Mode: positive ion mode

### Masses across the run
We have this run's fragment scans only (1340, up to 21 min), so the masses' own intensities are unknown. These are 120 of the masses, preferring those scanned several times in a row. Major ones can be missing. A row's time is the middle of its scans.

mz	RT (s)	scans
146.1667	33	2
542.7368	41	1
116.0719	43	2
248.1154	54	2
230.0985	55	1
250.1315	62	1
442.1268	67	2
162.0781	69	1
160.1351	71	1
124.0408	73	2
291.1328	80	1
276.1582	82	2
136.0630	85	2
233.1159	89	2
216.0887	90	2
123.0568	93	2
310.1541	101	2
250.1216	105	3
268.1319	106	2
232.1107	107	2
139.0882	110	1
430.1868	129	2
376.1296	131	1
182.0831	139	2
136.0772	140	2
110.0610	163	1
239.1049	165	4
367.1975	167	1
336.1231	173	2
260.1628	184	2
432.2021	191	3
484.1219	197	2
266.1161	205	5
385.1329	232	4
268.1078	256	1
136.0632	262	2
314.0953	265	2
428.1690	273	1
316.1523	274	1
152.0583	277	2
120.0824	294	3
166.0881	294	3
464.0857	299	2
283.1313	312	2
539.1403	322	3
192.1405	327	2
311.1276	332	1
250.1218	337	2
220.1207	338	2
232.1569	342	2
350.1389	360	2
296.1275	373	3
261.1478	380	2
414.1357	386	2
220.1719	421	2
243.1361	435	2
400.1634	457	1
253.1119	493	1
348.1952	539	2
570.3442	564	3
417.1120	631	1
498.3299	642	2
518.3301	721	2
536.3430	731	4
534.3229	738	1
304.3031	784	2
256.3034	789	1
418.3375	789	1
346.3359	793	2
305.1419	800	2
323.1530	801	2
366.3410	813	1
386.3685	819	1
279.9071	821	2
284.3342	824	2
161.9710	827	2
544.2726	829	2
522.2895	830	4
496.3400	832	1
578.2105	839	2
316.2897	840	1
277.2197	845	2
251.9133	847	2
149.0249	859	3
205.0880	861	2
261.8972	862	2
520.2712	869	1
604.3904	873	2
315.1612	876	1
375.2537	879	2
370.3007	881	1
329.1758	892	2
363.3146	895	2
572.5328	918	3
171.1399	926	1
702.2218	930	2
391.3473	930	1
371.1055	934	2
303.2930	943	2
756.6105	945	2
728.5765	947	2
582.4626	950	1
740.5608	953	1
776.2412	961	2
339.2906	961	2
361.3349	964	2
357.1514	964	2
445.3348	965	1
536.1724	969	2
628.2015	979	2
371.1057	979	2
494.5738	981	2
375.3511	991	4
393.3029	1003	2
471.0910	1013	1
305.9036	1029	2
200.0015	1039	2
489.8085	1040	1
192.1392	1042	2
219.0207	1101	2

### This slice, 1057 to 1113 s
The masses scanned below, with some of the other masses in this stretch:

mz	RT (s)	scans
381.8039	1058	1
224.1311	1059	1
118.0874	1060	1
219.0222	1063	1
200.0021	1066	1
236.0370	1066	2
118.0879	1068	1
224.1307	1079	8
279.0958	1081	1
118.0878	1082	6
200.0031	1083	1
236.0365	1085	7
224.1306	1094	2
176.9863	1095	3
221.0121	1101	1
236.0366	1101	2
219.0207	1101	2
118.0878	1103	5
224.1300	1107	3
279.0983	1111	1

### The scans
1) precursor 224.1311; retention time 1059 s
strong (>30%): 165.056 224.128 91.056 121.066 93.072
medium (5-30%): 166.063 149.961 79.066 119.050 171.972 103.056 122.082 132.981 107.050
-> Tentative composition C12H18NO3+.

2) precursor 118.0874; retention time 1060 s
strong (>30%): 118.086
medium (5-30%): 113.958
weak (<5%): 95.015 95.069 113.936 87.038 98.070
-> Tentative composition C5H12NO2+.

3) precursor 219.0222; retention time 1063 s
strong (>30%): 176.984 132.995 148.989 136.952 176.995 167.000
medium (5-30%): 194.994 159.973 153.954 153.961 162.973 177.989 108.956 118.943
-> Reads as inorganic or metal-containing ion. A better scan would help confirm this. Confidence 0.73.

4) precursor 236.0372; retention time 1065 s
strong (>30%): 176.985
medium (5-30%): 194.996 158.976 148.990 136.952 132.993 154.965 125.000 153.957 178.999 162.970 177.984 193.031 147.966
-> Ranked ion formulas (unconfirmed): C8H12Cl2N3O+, score 0.09.

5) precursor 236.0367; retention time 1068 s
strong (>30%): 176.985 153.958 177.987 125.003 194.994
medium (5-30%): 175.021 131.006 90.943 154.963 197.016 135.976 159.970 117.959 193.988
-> Losses from the precursor: C3H6 to 193.988.

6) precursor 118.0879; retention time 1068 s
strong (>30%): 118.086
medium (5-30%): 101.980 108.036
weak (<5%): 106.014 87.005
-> Tentative composition C5H12NO2+.

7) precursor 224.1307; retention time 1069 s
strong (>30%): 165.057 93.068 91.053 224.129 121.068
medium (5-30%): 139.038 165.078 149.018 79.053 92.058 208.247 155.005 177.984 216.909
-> Tentative composition C12H18NO3+. Some main peaks are unassigned, so the spectrum may be mixed.

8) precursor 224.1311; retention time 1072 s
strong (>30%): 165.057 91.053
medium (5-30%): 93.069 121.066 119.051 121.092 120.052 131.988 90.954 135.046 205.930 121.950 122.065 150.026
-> Losses from the precursor: C3H9N to 165.057. Ranked ion formulas (unconfirmed): C9H22NO3S+, score 0.12.

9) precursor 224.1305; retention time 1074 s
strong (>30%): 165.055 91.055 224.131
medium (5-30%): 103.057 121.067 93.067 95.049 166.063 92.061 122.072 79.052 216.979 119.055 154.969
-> Ion formula C12H18NO3+; adduct and structure open. Confidence 0.98.
Assigned peaks: 91.055 C7H7+ (C5H11NO3 lost) | 95.049 C6H7O+ (C6H11NO2 lost) | 121.067 C8H9O+ (C4H9NO2 lost) | 165.055 C9H9O3+ (C3H9N lost)

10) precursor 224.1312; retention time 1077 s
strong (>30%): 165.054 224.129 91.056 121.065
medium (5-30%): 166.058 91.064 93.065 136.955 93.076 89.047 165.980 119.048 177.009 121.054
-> Tentative composition C12H18NO3+. Confidence 0.81.
Assigned peaks: 91.056 C7H7+ (C5H11NO3 lost) | 119.048 C8H7O+ (C4H11NO2 lost) | 121.065 C8H9O+ (C4H9NO2 lost) | 165.054 C9H9O3+ (C3H9N lost)

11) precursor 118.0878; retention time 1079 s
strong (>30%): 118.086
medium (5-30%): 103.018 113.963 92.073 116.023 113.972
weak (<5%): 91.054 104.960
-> Tentative composition C5H12NO2+.

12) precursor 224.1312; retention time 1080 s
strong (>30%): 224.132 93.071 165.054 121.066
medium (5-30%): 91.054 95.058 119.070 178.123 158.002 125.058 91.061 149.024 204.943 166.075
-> Losses from the precursor: CH2O2 to 178.123, C3H9N to 165.054. Ranked ion formulas (unconfirmed): C12H18NO3+, score 0.72. If right, neutral C12H17NO3, [M+H]+. Assuming C12H18NO3+: assigned ions: 178.123 C11H16NO+, 165.054 C9H9O3+, 125.058 C7H9O2+, 121.066 C8H9O+, 119.070 C5H11O3+, 93.071 C7H9+, 91.054 C7H7+.

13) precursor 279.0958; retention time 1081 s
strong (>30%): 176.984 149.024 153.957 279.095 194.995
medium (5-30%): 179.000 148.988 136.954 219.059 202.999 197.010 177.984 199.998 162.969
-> Reads as metal adduct ion. Confidence 0.58.

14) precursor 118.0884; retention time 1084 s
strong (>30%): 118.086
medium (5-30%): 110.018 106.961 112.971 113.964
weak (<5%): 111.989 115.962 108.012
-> Tentative composition C5H12NO2+. A better scan would help confirm this.

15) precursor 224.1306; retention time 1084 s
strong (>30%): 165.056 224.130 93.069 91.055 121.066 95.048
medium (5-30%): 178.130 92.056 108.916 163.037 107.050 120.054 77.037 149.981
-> Ion formula C12H18NO3+; adduct and structure open. Confidence 0.96.
Assigned peaks: 77.037 C6H5+ (C6H13NO3 lost) | 91.055 C7H7+ (C5H11NO3 lost) | 93.069 C7H9+ (C5H9NO3 lost) | 95.048 C6H7O+ (C6H11NO2 lost) | 107.050 C7H7O+ (C5H11NO2 lost) | 121.066 C8H9O+ (C4H9NO2 lost) | 165.056 C9H9O3+ (C3H9N lost) | 224.130 C12H18NO3+ (precursor)

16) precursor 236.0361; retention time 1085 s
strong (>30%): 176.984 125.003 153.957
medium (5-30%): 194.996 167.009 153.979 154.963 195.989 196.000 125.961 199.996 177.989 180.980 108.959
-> Ranked ion formulas (unconfirmed): C6H10N3O5S+, score 0.12.

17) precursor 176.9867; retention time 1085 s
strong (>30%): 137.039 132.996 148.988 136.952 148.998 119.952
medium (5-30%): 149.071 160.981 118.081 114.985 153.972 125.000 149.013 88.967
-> Losses from the precursor: CO2 to 132.996.

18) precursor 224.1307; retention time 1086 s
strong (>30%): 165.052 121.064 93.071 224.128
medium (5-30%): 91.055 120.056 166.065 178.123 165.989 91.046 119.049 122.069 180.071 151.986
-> Tentative composition C12H18NO3+.

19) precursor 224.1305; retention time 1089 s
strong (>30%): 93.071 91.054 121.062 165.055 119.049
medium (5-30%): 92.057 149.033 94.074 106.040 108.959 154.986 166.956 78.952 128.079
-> Ion formula C12H18NO3+; adduct and structure open. Confidence 0.95.
Assigned peaks: 91.054 C7H7+ (C5H11NO3 lost) | 93.071 C7H9+ (C5H9NO3 lost) | 119.049 C8H7O+ (C4H11NO2 lost) | 165.055 C9H9O3+ (C3H9N lost)

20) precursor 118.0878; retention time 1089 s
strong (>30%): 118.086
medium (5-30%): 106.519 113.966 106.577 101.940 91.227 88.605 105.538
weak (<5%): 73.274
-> Tentative composition C5H12NO2+. A better scan would help confirm this.

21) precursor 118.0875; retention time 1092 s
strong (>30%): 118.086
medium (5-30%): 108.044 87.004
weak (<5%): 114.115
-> Tentative composition C5H12NO2+.

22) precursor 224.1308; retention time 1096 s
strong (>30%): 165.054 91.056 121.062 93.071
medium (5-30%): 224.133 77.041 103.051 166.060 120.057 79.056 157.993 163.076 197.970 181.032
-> Ion formula C12H18NO3+; adduct and structure open. A better scan would help confirm this. Confidence 0.90.
Assigned peaks: 91.056 C7H7+ (C5H11NO3 lost) | 93.071 C7H9+ (C5H9NO3 lost) | 163.076 C10H11O2+ (C2H7NO lost) | 165.054 C9H9O3+ (C3H9N lost)

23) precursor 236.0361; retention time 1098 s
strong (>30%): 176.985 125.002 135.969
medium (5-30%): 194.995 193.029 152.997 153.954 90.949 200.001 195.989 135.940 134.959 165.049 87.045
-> Losses from the precursor: HNCO to 193.029. Small ions: 87.045 C4H7O2+.

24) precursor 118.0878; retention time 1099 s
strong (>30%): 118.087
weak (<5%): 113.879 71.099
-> Tentative composition C5H12NO2+. A better scan would help confirm this.

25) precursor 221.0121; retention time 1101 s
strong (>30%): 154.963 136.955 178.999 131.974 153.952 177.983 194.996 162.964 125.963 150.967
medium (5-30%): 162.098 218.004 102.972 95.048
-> Losses from the precursor: C2H2O to 178.999.

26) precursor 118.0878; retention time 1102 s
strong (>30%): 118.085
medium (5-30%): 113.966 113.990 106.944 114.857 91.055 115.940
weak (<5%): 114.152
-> Tentative composition C5H12NO2+.

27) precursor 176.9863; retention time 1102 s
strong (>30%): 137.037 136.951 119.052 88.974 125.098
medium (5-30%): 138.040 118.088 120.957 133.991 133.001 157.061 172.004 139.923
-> Unassigned.

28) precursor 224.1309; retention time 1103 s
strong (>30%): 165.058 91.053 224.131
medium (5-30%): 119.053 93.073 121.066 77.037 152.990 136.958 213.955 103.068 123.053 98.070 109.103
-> Ion formula C12H18NO3+; adduct and structure open. Some main peaks are unassigned, so the spectrum may be mixed.

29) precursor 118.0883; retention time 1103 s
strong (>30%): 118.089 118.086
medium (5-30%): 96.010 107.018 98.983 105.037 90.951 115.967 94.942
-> Tentative composition C5H12NO2+. A better scan would help confirm this.

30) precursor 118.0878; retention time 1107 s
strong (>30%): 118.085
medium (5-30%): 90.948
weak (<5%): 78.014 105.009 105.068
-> Tentative composition C5H12NO2+.

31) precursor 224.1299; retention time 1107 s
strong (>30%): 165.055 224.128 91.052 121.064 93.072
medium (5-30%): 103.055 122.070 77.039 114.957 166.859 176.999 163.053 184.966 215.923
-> Ion formula C12H18NO3+; adduct and structure open. Confidence 0.99.
Assigned peaks: 77.039 C6H5+ (C6H13NO3 lost) | 93.072 C7H9+ (C5H9NO3 lost) | 103.055 C8H7+ (C4H11NO3 lost) | 121.064 C8H9O+ (C4H9NO2 lost) | 165.055 C9H9O3+ (C3H9N lost) | 224.128 C12H18NO3+ (precursor)

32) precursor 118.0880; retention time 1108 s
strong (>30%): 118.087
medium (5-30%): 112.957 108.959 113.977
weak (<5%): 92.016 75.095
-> Tentative composition C5H12NO2+.

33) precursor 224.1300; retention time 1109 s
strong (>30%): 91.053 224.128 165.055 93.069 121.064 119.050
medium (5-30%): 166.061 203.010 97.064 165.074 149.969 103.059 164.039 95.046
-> Ion formula C12H18NO3+; adduct and structure open. Confidence 0.98.
Assigned peaks: 91.053 C7H7+ (C5H11NO3 lost) | 93.069 C7H9+ (C5H9NO3 lost) | 97.064 C6H9O+ (C6H9NO2 lost) | 119.050 C8H7O+ (C4H11NO2 lost) | 121.064 C8H9O+ (C4H9NO2 lost) | 165.055 C9H9O3+ (C3H9N lost)

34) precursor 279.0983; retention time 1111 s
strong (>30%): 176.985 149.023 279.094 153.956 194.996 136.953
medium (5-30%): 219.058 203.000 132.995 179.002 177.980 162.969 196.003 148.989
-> Reads as metal adduct ion. Confidence 0.58.

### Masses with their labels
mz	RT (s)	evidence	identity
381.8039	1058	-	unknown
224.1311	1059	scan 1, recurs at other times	tentatively C12H18NO3+ (perhaps background, or a peak's tail)
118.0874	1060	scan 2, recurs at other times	tentatively C5H12NO2+ (perhaps background, or a peak's tail)
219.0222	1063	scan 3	probably an inorganic or metal-containing ion
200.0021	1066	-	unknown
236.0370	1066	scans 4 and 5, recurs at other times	unknown (perhaps background, or a peak's tail)
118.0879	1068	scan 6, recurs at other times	tentatively C5H12NO2+ (perhaps background, or a peak's tail)
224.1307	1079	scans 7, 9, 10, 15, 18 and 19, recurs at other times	tentatively C12H18NO3+ (the spectrum may be mixed) (perhaps background, or a peak's tail)
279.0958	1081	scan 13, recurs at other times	probably a metal adduct ion (perhaps background, or a peak's tail)
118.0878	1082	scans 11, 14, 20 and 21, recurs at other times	tentatively C5H12NO2+ (perhaps background, or a peak's tail)
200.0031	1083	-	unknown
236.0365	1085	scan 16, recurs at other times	unknown (perhaps background, or a peak's tail)
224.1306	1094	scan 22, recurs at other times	probably C12H18NO3+ (perhaps background, or a peak's tail)
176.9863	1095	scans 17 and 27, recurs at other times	unknown (perhaps background, or a peak's tail)
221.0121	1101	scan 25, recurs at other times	unknown (perhaps background, or a peak's tail)
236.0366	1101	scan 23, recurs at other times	unknown (perhaps background, or a peak's tail)
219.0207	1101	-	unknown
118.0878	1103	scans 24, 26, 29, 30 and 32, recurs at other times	tentatively C5H12NO2+ (perhaps background, or a peak's tail)
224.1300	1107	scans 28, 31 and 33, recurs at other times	probably C12H18NO3+ (the spectrum may be mixed) (perhaps background, or a peak's tail)
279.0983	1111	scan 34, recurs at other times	probably a metal adduct ion (perhaps background, or a peak's tail)